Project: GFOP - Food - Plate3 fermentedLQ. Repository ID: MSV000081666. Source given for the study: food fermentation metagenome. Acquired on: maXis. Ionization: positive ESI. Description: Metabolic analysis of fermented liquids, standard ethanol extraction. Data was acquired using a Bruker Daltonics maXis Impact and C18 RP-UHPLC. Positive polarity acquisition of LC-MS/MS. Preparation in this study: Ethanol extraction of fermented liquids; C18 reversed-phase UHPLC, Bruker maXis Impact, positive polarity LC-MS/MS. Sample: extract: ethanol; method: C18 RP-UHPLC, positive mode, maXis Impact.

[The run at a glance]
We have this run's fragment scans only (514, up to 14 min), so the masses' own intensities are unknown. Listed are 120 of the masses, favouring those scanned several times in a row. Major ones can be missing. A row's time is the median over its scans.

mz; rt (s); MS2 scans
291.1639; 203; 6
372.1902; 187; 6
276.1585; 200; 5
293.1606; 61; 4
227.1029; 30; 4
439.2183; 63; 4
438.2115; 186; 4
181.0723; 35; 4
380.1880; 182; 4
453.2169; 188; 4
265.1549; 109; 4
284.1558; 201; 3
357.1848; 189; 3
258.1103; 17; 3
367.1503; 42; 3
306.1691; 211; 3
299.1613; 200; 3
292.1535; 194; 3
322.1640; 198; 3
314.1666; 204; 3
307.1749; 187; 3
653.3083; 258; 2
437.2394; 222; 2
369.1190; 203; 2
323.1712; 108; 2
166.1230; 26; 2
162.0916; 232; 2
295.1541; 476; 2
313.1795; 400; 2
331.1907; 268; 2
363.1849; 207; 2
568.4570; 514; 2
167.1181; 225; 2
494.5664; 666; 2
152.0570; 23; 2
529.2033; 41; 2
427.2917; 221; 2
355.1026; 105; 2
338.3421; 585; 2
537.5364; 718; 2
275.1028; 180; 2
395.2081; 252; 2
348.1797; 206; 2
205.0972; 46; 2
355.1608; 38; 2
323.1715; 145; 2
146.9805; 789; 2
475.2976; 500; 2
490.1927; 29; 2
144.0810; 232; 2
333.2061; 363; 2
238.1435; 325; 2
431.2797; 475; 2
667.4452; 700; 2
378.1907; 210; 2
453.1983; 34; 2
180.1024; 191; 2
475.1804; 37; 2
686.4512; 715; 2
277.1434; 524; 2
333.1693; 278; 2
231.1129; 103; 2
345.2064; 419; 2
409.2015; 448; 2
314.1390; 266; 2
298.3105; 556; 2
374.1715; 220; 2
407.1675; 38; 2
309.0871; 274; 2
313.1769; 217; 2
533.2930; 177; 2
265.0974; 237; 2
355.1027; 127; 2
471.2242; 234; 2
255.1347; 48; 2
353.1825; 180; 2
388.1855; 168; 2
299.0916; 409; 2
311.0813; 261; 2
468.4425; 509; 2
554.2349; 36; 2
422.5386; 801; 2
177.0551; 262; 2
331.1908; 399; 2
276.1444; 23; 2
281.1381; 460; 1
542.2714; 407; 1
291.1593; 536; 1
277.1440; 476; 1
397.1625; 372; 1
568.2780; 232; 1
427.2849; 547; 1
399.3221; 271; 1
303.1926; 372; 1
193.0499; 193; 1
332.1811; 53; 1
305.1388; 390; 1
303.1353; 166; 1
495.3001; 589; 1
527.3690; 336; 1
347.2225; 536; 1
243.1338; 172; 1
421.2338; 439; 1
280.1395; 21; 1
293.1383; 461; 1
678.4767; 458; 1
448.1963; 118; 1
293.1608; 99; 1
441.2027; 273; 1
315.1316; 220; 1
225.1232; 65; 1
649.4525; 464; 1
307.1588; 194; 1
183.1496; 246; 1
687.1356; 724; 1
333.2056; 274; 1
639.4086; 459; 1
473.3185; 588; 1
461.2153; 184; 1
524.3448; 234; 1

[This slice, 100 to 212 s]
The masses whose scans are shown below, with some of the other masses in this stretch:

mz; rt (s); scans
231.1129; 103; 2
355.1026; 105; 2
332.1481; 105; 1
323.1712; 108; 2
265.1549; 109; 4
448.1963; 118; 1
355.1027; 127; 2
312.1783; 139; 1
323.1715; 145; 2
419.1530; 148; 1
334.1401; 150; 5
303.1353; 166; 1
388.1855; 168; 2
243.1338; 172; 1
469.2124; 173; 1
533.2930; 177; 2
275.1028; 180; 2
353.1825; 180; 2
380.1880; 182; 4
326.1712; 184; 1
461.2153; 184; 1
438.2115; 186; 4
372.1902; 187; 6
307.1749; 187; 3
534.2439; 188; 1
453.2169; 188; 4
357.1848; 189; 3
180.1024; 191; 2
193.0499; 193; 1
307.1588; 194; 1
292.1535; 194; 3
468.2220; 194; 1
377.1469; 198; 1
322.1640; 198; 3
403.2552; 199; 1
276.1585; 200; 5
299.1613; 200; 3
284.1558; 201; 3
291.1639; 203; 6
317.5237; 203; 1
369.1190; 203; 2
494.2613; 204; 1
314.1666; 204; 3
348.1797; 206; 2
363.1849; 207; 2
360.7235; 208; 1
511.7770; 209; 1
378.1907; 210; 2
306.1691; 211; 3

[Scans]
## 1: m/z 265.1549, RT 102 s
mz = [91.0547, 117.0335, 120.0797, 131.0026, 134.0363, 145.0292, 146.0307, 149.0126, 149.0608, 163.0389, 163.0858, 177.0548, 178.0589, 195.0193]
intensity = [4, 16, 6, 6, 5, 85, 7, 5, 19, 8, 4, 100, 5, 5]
Characteristic ions: 177.0548 feruloyl acylium. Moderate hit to Feruloylputrescine, COc1cc(C=CC(=O)NCCCCN)ccc1O; C14H20N2O3 as [M+H]+. The formula is firmer than the structure.

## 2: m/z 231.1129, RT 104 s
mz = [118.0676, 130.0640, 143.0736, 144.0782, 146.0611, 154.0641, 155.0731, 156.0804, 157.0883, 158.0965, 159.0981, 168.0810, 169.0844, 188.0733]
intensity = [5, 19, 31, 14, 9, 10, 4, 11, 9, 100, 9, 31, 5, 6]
Losses: C2H5NO2 (glycine) to 156.0804. C13H14N2O2, seen as [M+H]+. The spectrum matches Tetrahydroharman-3-carboxylic acid, CC1NC(C(=O)O)Cc2c1[nH]c1ccccc21 (MSI level 2). Belongs to Alkaloids and derivatives / Harmala alkaloids.

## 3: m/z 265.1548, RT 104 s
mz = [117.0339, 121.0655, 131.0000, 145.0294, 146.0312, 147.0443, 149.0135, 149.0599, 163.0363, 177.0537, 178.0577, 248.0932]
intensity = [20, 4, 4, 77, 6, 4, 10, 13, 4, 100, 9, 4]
Tentative composition C14H21N2O3+. This spectrum alone may not be enough to confirm it. Confidence 0.77.
Candidates for C14H20N2O3 [M+H]+, with the chance of each: Feruloylputrescine, COc1cc(C=CC(=O)NCCCCN)ccc1O: 44%; not listed: 56%

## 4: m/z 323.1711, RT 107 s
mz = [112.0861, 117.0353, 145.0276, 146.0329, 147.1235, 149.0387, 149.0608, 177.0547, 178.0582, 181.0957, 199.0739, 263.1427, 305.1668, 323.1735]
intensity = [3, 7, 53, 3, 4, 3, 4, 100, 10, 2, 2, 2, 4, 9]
Likely formula C15H22N4O4 ([M+H]+, ion C15H23N4O4+). Confidence 0.98. Likely class: Cinnamic acids and derivatives.
Candidates for C15H22N4O4 [M+H]+, with the chance of each: COc1cc(C=CC(=O)NCCC(O)CNC(=N)N)ccc1O (in silico): 11%; COc1cc(C=CC(=O)NCC(O)CCNC(=N)N)ccc1O (in silico): 3%; not listed: 86%

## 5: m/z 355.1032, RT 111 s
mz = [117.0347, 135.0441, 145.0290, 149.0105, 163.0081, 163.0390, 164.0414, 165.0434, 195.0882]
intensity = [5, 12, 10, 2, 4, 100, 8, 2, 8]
Diagnostic: 163.0390 caffeoyl acylium. [M+H]+, C16H18O9, O=C(C=Cc1ccc(O)c(O)c1)OC1CC(O)(C(=O)O)CC(O)C1O, Chlorogenic Acid [level 2] The spectrum does not separate it from Cryptochlorogenic acid (O=C(C=Cc1ccc(O)c(O)c1)OC1C(O)CC(O)(C(=O)O)CC1O). Class: Organic oxygen compounds / Organooxygen compounds.

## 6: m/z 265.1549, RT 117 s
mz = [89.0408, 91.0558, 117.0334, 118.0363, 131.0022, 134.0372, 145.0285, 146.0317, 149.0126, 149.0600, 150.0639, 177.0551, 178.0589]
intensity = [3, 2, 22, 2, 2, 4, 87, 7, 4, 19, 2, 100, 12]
Diagnostic: 177.0551 feruloyl acylium. Putatively Feruloylputrescine (C14H20N2O3, [M+H]+): COc1cc(C=CC(=O)NCCCCN)ccc1O. Belongs to Cinnamic acids and derivatives.

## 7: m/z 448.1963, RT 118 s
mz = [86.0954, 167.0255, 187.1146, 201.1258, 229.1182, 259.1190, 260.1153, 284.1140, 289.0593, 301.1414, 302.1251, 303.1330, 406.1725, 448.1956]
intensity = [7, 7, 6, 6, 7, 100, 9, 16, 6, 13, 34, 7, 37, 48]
Fragment formulas: 406.1725 C18H24N5O6+, 302.1251 C14H16N5O3+. [M+H]+ of C19H25N7O6; best candidate, uncertain: NC1=NC2NCC(CNc3ccc(C(=O)NC(CCC(=O)O)C(=O)O)cc3)NC2C(=O)N1. Confidence 0.55. Likely class: Carboxylic acids and derivatives.
Candidates for C19H25N7O6 [M+H]+, with the chance of each: NC1=NC2NCC(CNc3ccc(C(=O)NC(CCC(=O)O)C(=O)O)cc3)NC2C(=O)N1: 55%; not listed: 45%

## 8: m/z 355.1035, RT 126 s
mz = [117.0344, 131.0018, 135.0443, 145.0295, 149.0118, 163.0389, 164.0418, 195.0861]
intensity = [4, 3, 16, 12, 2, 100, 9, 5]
Peaks explained: 163.0389 C9H7O3+, 145.0295 C9H5O2+, 135.0443 C8H7O2+, 117.0344 C8H5O+. Neutral formula C16H18O9 ([M+H]+); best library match Chlorogenic Acid, SMILES O=C(C=Cc1ccc(O)c(O)c1)OC1CC(O)(C(=O)O)CC(O)C1O. The isomer Cryptochlorogenic acid (O=C(C=Cc1ccc(O)c(O)c1)OC1C(O)CC(O)(C(=O)O)CC1O) fits about as well.

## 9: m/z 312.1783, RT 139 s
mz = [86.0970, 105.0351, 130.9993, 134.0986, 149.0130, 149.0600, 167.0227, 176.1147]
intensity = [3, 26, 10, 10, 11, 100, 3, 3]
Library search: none. Candidate ion formulas, none certain: C14H25F3NO3+, score 0.10.

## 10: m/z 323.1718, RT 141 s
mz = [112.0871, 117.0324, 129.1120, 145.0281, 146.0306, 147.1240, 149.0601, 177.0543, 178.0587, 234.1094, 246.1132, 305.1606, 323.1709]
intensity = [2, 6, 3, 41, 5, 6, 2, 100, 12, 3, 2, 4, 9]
Fragment formulas: 177.0543 C10H9O3+, 147.1240 C5H15N4O+, 145.0281 C9H5O2+. Likely formula C15H22N4O4 ([M+H]+, ion C15H23N4O4+). Confidence 0.98. Likely class: Cinnamic acids and derivatives.
Candidates for C15H22N4O4 [M+H]+, with the chance of each: COc1cc(C=CC(=O)NCCC(O)CNC(=N)N)ccc1O (in silico): 11%; COc1cc(C=CC(=O)NCC(O)CCNC(=N)N)ccc1O (in silico): 3%; not listed: 86%

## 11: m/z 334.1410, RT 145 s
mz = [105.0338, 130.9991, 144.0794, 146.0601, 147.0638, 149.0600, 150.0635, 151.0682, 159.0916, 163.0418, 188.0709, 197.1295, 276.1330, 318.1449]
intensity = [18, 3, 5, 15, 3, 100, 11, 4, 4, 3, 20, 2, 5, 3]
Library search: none. Candidate ion formulas, none certain: C16H20N3O5+, score 0.09.

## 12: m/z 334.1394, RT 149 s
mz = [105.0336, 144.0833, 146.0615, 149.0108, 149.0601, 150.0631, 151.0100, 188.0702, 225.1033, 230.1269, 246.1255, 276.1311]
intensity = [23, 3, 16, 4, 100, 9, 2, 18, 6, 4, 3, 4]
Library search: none. Candidate ion formulas, none certain: C16H20N3O5+, score 0.09.

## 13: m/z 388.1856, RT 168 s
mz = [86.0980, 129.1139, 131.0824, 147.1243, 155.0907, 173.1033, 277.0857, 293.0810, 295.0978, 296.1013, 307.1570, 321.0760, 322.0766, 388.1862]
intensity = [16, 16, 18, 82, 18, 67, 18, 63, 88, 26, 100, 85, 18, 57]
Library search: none. No confident formula. Fragments with one fitting formula: 173.1033 C6H13N4O2+, 147.1243 C5H15N4O+, 131.0824 C5H11N2O2+, 129.1139 C5H13N4+.

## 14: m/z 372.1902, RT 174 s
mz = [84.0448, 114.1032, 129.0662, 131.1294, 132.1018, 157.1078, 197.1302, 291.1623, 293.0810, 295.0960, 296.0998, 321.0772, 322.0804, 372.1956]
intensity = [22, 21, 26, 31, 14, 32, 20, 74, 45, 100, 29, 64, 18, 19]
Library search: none. No confident formula. Fragments with one fitting formula: 132.1018 C6H14NO2+, 131.1294 C5H15N4+, 129.0662 C5H9N2O2+, 114.1032 C5H12N3+, 84.0448 C4H6NO+. Often a marker: 84.0448 (glutamate or glutamine fragment); isomers are possible.

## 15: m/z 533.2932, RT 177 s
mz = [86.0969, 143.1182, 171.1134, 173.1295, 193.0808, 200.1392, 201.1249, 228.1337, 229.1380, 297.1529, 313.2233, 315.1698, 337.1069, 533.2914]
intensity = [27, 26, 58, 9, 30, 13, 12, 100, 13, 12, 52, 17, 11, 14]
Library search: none. No confident formula. Fragments with one fitting formula: 171.1134 C8H15N2O2+, 143.1182 C7H15N2O+, 86.0969 C5H12N+. Often a marker: 86.0969 (leucine or isoleucine immonium); isomers are possible.

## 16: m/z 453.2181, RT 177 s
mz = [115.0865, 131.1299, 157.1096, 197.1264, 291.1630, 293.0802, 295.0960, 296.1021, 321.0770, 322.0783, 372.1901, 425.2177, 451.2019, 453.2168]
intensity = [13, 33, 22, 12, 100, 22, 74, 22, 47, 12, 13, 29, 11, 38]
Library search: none. No confident formula. Fragments with one fitting formula: 131.1299 C5H15N4+, 115.0865 C5H11N2O+.

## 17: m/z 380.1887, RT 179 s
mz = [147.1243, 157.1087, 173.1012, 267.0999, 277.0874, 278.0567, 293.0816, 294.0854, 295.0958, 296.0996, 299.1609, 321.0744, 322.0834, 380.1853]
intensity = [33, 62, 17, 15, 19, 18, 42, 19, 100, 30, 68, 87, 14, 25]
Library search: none. No confident formula. Fragments with one fitting formula: 157.1087 C6H13N4O+, 147.1243 C5H15N4O+.

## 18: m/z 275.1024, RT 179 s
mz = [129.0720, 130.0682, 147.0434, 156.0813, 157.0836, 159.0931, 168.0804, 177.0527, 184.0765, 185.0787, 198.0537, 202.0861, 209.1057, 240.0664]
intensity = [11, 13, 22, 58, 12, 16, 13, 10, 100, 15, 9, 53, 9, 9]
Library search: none. Candidate ion formulas, none certain: C14H15N2O4+, score 0.47. Fragments with one fitting formula: 156.0813 C11H10N+.

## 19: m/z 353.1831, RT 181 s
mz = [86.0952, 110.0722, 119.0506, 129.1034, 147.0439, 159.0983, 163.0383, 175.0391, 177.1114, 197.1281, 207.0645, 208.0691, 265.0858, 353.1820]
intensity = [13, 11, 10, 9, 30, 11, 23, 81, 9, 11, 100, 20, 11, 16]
Likely formula C16H24N4O5 ([M+H]+, ion C16H25N4O5+). Confidence 0.92. Likely class: Cinnamic acids and derivatives. This scan alone may not settle the call.
Candidates for C16H24N4O5 [M+H]+, with the chance of each: COc1cc(C=CC(=O)NCCC(O)CN=C(N)N)cc(OC)c1O (in silico): 14%; not listed: 86%

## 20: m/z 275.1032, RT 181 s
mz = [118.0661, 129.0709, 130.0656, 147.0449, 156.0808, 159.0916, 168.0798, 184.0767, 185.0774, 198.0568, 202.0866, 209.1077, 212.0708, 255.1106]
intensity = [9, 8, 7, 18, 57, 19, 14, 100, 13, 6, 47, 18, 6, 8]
Peaks explained: 202.0866 C12H12NO2+, 184.0767 C12H10NO+, 159.0916 C10H11N2+, 156.0808 C11H10N+. Formula C14H14N2O4 ([M+H]+), rings plus double bonds: 9. No structure assigned.

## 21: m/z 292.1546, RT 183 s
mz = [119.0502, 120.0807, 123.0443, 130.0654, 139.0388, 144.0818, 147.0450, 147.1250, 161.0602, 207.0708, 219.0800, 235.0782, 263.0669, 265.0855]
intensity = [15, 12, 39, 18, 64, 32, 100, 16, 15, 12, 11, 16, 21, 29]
Fragments: 147.0450 C9H7O2+, 144.0818 C10H10N+, 139.0388 C7H7O3+, 130.0654 C9H8N+, 123.0443 C7H7O2+, 119.0502 C8H7O+. Ion formula C16H22NO4+; adduct and structure open. Confidence 0.97.

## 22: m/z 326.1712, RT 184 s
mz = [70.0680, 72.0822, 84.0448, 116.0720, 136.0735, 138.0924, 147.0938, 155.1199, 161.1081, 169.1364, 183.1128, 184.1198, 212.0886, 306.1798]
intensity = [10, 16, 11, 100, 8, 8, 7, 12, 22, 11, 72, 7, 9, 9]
Tentative composition C15H24N3O5+. This spectrum alone may not be enough to confirm it.

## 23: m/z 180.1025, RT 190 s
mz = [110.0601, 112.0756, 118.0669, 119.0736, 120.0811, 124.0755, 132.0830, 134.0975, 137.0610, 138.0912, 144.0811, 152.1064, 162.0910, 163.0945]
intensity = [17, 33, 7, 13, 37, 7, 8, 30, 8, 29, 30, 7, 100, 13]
Fragments: 162.0910 C10H12NO+, 144.0811 C10H10N+, 138.0912 C8H12NO+, 134.0975 C9H12N+, 120.0811 C8H10N+, 112.0756 C6H10NO+. Likely formula C10H13NO2 ([M+H]+, ion C10H14NO2+). Confidence 0.96.

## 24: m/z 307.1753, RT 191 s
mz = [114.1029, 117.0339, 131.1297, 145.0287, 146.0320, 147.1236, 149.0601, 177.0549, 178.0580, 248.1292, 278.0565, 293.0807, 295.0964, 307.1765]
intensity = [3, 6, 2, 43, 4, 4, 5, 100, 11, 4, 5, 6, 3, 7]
Assigned product ions: 248.1292 C14H18NO3+, 177.0549 C10H9O3+, 149.0601 C9H9O2+, 145.0287 C9H5O2+, 117.0339 C8H5O+, 114.1029 C5H12N3+. Level 3: C15H22N4O3 | [M+H]+ | Feruloyl agmatine or isomer | C(CCCNC(=O)C=Cc1ccc(O)c(OC)c1)N=C(N)N

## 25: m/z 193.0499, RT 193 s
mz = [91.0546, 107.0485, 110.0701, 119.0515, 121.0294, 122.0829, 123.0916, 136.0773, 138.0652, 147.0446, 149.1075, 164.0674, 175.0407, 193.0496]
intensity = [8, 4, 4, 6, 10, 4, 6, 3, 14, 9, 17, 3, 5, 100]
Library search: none. No confident formula. Losses from the precursor: CH2O2 to 147.0446, C3H2O3 to 107.0485. Fragments with one fitting formula: 91.0546 C7H7+. Often a marker: 91.0546 (benzyl or tropylium); isomers are possible.

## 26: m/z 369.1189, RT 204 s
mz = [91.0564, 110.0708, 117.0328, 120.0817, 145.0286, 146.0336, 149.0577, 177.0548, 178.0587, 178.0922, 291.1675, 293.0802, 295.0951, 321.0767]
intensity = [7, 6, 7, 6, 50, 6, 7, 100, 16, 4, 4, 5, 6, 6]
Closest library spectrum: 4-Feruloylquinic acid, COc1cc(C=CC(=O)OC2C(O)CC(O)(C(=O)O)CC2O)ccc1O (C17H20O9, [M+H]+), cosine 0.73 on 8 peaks; too weak to name it. No confident formula.

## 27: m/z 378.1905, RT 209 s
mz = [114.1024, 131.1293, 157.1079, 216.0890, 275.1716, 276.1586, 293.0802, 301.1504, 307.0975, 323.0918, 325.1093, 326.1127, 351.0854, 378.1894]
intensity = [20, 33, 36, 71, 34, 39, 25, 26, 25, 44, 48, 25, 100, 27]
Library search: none. No confident formula. Fragments with one fitting formula: 131.1293 C5H15N4+, 114.1024 C5H12N3+.

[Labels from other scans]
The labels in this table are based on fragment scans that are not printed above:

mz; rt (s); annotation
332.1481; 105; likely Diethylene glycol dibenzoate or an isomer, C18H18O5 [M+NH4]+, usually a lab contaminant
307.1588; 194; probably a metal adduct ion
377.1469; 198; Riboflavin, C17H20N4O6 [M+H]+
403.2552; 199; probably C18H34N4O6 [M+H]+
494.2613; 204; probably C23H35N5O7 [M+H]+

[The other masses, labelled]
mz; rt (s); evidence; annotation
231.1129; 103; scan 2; putatively Tetrahydroharman-3-carboxylic acid, C13H14N2O2 [M+H]+
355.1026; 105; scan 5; putatively Chlorogenic Acid or an isomer, C16H18O9 [M+H]+
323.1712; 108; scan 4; probably C15H22N4O4 [M+H]+
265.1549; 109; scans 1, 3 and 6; putatively Feruloylputrescine, C14H20N2O3 [M+H]+
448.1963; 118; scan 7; tentatively NC1=NC2NCC(CNc3ccc(C(=O)NC(CCC(=O)O)C(=O)O)cc3)NC2C(=O)N1, C19H25N7O6 [M+H]+
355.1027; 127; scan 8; putatively Chlorogenic Acid or an isomer, C16H18O9 [M+H]+
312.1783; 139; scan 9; not assigned
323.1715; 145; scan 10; probably C15H22N4O4 [M+H]+
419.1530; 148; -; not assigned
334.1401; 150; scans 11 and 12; not assigned
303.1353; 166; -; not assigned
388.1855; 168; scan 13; not assigned
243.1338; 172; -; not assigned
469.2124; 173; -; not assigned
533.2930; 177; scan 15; not assigned
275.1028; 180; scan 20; probably C14H14N2O4 [M+H]+
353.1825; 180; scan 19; probably C16H24N4O5 [M+H]+
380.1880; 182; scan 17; not assigned
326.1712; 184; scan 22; tentatively C15H24N3O5+
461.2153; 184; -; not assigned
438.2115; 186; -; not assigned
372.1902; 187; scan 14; not assigned
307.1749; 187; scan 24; tentatively Feruloyl agmatine or an isomer, C15H22N4O3 [M+H]+
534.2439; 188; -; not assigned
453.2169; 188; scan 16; not assigned
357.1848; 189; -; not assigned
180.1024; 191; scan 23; probably C10H13NO2 [M+H]+
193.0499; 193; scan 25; not assigned
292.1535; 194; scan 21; C16H22NO4+
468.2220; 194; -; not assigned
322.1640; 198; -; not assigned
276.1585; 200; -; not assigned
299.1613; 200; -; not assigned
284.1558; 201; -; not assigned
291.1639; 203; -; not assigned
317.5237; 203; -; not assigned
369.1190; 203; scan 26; not assigned
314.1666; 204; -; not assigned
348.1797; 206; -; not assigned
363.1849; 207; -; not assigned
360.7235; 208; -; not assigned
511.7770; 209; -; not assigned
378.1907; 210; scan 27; not assigned
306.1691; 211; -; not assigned